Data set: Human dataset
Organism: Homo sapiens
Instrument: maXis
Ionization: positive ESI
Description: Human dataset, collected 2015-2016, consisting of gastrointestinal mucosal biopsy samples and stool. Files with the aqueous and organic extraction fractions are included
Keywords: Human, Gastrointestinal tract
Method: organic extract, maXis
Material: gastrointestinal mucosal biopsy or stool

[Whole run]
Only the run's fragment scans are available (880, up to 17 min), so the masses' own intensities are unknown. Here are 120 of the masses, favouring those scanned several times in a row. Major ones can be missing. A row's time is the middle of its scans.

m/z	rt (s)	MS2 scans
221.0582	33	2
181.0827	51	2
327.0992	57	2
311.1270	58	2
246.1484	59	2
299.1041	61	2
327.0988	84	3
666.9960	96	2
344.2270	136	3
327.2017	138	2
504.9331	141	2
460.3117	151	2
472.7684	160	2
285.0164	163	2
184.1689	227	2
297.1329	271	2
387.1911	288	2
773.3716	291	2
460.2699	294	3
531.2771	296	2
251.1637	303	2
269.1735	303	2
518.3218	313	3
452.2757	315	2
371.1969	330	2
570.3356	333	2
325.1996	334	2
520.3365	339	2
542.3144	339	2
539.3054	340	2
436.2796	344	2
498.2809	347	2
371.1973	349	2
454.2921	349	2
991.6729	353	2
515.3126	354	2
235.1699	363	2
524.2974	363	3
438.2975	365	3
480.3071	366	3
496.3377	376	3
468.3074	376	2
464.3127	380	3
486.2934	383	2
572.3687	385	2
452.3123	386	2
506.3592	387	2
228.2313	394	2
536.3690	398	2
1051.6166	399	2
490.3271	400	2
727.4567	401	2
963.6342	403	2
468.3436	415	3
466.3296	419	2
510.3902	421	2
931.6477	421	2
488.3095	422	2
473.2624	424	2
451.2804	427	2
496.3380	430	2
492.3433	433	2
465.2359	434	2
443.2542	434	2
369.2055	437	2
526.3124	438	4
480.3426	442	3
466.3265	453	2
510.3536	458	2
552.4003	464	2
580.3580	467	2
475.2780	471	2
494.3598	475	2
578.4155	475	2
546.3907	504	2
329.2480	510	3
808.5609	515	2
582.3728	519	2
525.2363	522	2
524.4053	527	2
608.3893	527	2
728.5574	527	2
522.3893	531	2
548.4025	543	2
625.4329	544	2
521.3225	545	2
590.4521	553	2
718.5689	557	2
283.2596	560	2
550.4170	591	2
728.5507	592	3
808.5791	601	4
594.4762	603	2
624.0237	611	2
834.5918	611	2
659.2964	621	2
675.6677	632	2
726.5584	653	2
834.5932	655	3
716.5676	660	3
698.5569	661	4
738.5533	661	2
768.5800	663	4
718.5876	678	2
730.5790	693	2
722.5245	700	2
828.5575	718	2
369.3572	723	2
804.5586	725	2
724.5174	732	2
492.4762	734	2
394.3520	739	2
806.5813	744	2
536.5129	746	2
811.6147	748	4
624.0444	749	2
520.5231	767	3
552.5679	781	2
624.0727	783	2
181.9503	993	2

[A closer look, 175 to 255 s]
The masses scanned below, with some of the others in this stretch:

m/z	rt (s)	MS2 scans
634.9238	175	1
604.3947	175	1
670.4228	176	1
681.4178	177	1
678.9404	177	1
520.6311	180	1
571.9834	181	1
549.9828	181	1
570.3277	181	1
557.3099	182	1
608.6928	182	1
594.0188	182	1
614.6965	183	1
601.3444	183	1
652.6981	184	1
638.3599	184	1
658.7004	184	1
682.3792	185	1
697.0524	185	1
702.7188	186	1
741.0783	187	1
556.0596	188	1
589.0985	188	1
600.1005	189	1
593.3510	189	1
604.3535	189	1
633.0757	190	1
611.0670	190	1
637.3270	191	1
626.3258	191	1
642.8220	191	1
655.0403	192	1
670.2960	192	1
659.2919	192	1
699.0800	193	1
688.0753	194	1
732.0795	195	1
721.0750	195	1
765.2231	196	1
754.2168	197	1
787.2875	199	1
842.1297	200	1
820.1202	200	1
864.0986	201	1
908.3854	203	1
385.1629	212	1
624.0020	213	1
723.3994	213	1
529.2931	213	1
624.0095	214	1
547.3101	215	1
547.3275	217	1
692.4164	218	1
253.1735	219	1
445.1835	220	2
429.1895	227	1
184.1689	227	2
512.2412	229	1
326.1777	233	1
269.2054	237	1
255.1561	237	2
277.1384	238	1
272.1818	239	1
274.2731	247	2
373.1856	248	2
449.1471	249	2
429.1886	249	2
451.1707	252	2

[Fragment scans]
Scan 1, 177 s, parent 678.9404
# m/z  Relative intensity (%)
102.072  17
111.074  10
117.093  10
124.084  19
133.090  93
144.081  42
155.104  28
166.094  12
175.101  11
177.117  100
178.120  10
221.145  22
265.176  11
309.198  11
Fragments with one fitting formula: 144.081 C10H10N+.

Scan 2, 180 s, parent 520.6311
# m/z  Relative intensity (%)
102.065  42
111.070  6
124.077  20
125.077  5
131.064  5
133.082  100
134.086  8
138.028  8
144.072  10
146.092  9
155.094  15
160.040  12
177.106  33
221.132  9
Fragments with one fitting formula: 138.028 C5H4N3O2+, 102.065 C3H8N3O+.

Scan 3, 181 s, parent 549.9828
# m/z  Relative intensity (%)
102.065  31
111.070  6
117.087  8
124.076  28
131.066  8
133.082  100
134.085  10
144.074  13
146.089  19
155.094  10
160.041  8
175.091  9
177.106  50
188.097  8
Fragments with one fitting formula: 124.076 C7H10NO+, 102.065 C3H8N3O+.

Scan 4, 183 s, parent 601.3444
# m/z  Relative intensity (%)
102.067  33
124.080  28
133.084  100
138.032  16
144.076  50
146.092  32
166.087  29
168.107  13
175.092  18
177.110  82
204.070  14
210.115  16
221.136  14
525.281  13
Fragments with one fitting formula: 144.076 C5H10N3O2+.

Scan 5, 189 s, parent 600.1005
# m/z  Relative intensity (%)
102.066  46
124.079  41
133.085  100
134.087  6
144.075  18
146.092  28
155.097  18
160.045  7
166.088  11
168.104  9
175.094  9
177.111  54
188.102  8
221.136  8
Ranked ion formulas (unconfirmed): C28H21F3N3O7S+ 0.30.

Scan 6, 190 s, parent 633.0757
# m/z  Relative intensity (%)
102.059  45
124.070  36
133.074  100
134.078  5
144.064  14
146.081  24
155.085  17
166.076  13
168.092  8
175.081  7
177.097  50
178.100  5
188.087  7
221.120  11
Fragments with one fitting formula: 155.085 C12H11+, 146.081 C6H12NO3+.

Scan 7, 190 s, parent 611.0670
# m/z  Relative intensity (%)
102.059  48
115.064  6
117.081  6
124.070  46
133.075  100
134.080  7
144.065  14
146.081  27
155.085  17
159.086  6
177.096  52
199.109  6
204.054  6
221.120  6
Fragments with one fitting formula: 155.085 C12H11+, 146.081 C6H12NO3+.

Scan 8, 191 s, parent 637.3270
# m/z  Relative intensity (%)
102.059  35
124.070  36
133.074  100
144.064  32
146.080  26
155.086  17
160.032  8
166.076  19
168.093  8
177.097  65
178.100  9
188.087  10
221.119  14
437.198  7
Fragments with one fitting formula: 155.086 C12H11+, 146.080 C6H12NO3+.

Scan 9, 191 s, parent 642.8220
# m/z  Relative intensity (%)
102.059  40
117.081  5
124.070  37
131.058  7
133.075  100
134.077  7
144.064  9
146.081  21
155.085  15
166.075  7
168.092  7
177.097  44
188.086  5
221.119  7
Fragments with one fitting formula: 155.085 C12H11+, 146.081 C6H12NO3+.

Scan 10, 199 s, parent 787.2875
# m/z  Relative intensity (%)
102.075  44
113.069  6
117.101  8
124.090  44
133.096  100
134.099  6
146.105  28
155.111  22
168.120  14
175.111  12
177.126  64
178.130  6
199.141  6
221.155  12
Fragments with one fitting formula: 133.096 C5H13N2O2+, 117.101 C5H13N2O+.

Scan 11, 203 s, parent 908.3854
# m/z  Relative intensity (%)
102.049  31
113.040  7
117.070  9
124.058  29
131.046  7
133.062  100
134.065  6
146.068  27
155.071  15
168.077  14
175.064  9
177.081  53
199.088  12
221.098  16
Fragments with one fitting formula: 117.070 C9H9+.

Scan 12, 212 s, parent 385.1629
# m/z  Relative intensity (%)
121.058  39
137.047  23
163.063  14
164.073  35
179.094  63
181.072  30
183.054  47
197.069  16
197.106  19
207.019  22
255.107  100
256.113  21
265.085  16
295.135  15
Unknown.

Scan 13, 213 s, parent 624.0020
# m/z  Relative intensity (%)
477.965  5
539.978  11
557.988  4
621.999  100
Likely inorganic or metal-containing ion.

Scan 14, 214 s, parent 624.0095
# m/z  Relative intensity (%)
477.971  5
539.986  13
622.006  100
Likely inorganic or metal-containing ion.

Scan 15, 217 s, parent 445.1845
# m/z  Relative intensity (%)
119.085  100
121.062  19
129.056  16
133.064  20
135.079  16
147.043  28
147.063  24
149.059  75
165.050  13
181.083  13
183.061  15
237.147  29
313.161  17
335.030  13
Best ion formula, uncertain: C24H29O8+.
Peak formulas, by exact mass:
119.085 C9H11+
133.064 C9H9O+
135.079 C9H11O+
147.043 C9H7O2+
149.059 C9H9O2+
237.147 C14H21O3+
313.161 C16H25O6+
Chance of each structure for C24H28O8 [M+H]+:
Cc1ccc(C2OC3COC(c4ccc(C)c(C(=O)O)c4)OC3C(C(O)CO)O2)cc1C (in silico) 12%
Cc1ccc(C2OC3COC(c4ccc(C(=O)O)c(C)c4)OC3C(C(O)CO)O2)cc1C (in silico) 3%
other 85%

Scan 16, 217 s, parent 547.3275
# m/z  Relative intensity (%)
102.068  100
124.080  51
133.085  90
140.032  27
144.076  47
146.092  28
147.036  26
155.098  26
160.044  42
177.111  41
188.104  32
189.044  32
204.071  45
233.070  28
Best ion formula, uncertain: C24H51O13+. This scan alone may not settle the call. Some main peaks are unassigned, so the spectrum may be mixed.

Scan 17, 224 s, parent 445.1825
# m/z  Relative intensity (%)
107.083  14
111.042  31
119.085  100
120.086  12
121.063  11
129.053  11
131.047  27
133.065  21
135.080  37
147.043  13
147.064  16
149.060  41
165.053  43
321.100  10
Best ion formula, uncertain: C24H29O8+.
Peak formulas, by exact mass:
119.085 C9H11+
129.053 C6H9O3+
133.065 C9H9O+
135.080 C9H11O+
147.043 C9H7O2+
147.064 C6H11O4+
149.060 C9H9O2+
Chance of each structure for C24H28O8 [M+H]+:
Cc1ccc(C2OC3COC(c4ccc(C)c(C(=O)O)c4)OC3C(C(O)CO)O2)cc1C (in silico) 6%
Cc1ccc(C2OC3COC(c4ccc(C(=O)O)c(C)c4)OC3C(C(O)CO)O2)cc1C (in silico) 4%
other 90%

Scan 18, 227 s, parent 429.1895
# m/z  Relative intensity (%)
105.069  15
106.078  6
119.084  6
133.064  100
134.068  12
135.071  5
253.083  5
Best ion formula, uncertain: C24H29O7+.
Peak formulas, by exact mass:
105.069 C8H9+
119.084 C9H11+
133.064 C9H9O+
253.083 C16H13O3+

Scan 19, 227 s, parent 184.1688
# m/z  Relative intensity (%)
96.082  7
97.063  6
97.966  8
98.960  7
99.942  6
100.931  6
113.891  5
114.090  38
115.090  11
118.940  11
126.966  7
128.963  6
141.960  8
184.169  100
C11H22NO+; most likely C11H21NO as [M+H]+. No structure assigned.

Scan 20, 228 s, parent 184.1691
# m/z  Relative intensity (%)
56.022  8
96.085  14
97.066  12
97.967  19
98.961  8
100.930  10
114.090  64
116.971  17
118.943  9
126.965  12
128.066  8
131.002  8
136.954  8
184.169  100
C11H22NO+; most likely C11H21NO as [M+H]+. No structure assigned.

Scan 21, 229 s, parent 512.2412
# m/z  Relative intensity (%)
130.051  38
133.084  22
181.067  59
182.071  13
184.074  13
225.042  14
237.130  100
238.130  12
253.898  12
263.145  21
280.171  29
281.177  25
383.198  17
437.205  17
C24H38N3O7S+; most likely C24H37N3O7S as [M+H]+. No structure assigned. This scan alone may not settle the call.
Peak formulas, by exact mass:
181.067 C10H13OS+
225.042 C7H13O6S+
237.130 C14H21OS+
263.145 C16H23OS+
280.171 C16H26NOS+
281.177 C13H29O4S+
383.198 C19H31N2O4S+
Chance of each structure for C24H37N3O7S [M+H]+:
CC(C)(C)c1cc(SCC(NC(=O)CCC(N)C(=O)O)C(=O)NCC(=O)O)cc(C(C)(C)C)c1O (in silico) 20%
other 80%

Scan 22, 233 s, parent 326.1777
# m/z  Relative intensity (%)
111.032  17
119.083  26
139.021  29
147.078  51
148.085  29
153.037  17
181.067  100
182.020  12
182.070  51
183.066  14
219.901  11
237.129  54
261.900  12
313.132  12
Best ion formula, uncertain: C17H28NO3S+. Some main peaks are unassigned, so the spectrum may be mixed.

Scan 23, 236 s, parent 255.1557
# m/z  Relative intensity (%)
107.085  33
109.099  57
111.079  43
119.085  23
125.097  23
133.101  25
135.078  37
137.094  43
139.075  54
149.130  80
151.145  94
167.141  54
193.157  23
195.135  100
Best ion formula, uncertain: C12H24NaO4+. This scan alone may not settle the call.
Peak formulas, by exact mass:
107.085 C8H11+
119.085 C9H11+
125.097 C8H13O+
133.101 C10H13+
135.078 C7H12NaO+
137.094 C7H14NaO+
139.075 C8H11O2+
167.141 C9H20NaO+
195.135 C10H20NaO2+

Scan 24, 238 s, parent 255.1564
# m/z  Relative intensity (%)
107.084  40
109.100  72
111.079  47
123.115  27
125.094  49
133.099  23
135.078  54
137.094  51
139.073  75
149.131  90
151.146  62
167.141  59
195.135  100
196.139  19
Best ion formula, uncertain: C12H24NaO4+.
Peak formulas, by exact mass:
107.084 C8H11+
135.078 C7H12NaO+
137.094 C7H14NaO+
139.073 C6H12NaO2+
167.141 C9H20NaO+
195.135 C10H20NaO2+

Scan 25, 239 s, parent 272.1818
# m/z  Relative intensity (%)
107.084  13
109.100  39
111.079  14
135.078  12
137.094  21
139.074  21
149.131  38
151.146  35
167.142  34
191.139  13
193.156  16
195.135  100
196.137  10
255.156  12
Best ion formula, uncertain: C12H27NNaO4+. This ion alone may not settle the call.
Peak formulas, by exact mass:
111.079 C7H11O+
139.074 C8H11O2+
193.156 C11H22NaO+
195.135 C10H20NaO2+
255.156 C12H24NaO4+

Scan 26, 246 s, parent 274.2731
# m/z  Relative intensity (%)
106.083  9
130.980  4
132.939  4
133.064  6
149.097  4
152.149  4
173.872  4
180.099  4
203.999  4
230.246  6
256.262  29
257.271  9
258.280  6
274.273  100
Ion formula C16H36NO2+; adduct and structure open.

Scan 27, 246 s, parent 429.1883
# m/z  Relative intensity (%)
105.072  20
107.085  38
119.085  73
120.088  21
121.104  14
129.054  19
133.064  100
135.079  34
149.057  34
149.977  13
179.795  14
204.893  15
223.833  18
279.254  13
Best ion formula, uncertain: C24H29O7+. Some main peaks are unassigned, so the spectrum may be mixed.

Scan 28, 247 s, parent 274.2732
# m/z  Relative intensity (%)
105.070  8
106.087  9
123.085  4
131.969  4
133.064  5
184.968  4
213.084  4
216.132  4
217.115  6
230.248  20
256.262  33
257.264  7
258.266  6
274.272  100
Ion formula C16H36NO2+; adduct and structure open.

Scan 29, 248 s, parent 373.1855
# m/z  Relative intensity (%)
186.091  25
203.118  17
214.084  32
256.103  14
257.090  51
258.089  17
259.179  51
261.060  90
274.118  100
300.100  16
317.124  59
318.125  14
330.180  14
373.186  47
Likely calcium adduct ion: CaC15H31N3O5+.

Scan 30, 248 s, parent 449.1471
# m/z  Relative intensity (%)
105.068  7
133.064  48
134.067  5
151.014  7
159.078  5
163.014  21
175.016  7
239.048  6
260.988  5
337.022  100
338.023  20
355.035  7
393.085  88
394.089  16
Best ion formula, uncertain: C19H31O8P2+. This scan alone may not settle the call.
Peak formulas, by exact mass:
133.064 C9H9O+
151.014 C4H8O4P+
163.014 C5H8O4P+
337.022 C11H15O8P2+
393.085 C15H23O8P2+
Chance of each structure for C19H30O8P2 [M+H]+:
CC(C)(C)c1ccc(OP2(=O)OCC3(COP(=O)(O)OC3)CO2)c(C(C)(C)C)c1 32%
other 68%

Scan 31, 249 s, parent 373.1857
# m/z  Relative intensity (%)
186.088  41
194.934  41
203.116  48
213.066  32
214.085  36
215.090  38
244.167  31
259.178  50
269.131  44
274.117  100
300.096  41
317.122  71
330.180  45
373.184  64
C19H25N4O4+; most likely C19H24N4O4 as [M+H]+. No structure assigned. This scan alone may not settle the call.
Peak formulas, by exact mass:
203.116 C12H15N2O+
213.066 C12H9N2O2+
214.085 C13H12NO2+
274.117 C14H16N3O3+
300.096 C15H14N3O4+
317.122 C15H17N4O4+
330.180 C18H24N3O3+
373.184 C19H25N4O4+ precursor

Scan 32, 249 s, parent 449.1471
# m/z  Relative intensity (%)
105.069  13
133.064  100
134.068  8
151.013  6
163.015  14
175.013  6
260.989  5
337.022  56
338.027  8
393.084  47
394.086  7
Best ion formula, uncertain: C19H31O8P2+. This scan alone may not settle the call.
Peak formulas, by exact mass:
105.069 C8H9+
133.064 C9H9O+
163.015 C5H8O4P+
337.022 C11H15O8P2+
393.084 C15H23O8P2+
Chance of each structure for C19H30O8P2 [M+H]+:
CC(C)(C)c1ccc(OP2(=O)OCC3(COP(=O)(O)OC3)CO2)c(C(C)(C)C)c1 32%
other 68%

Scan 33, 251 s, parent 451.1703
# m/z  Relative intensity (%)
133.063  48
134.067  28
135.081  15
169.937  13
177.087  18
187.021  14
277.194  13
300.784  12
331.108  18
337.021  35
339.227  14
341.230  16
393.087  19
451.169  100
Ion formula C24H28NaO7+; adduct and structure open. This ion alone may not settle the call.

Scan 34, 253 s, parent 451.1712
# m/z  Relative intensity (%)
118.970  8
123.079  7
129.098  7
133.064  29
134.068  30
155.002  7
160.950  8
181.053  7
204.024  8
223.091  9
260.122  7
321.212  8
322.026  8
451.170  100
Ion formula C24H28NaO7+; adduct and structure open. This ion alone may not settle the call.

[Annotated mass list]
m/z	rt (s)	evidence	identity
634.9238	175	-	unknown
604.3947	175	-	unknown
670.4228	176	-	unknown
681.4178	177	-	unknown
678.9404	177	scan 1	unknown
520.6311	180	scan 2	unknown
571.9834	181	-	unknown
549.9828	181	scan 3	unknown
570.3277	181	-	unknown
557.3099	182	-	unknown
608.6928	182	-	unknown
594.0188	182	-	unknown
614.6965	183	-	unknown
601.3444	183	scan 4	unknown
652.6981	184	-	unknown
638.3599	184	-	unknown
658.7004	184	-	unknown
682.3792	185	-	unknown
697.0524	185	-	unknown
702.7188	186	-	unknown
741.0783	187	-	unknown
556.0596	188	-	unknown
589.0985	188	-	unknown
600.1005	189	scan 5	unknown
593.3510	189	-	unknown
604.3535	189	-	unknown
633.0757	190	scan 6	unknown
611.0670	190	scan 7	unknown
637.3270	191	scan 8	unknown
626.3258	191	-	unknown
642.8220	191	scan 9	unknown
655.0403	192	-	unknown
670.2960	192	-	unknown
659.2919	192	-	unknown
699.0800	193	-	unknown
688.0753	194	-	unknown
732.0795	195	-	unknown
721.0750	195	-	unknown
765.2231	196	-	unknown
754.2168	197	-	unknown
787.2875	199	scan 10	unknown
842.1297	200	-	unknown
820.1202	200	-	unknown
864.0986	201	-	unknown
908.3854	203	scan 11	unknown
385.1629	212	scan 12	unknown
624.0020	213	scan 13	probably an inorganic or metal-containing ion
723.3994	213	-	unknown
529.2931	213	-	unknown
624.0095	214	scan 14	probably an inorganic or metal-containing ion
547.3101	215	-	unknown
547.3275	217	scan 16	tentatively C24H51O13+ (the spectrum may be mixed)
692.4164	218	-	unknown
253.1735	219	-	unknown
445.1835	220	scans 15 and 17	tentatively C24H29O8+
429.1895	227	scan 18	tentatively C24H29O7+
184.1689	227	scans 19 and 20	probably C11H21NO [M+H]+
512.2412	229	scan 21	probably C24H37N3O7S [M+H]+
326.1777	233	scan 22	tentatively C17H28NO3S+ (the spectrum may be mixed)
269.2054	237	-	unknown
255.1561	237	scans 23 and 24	tentatively C12H24NaO4+
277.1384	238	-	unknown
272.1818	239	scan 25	tentatively C12H27NNaO4+
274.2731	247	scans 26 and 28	probably C16H36NO2+
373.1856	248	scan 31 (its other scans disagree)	probably C19H24N4O4 [M+H]+
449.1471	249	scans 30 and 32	tentatively C19H31O8P2+
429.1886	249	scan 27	tentatively C24H29O7+ (the spectrum may be mixed)
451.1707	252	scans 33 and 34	probably C24H28NaO7+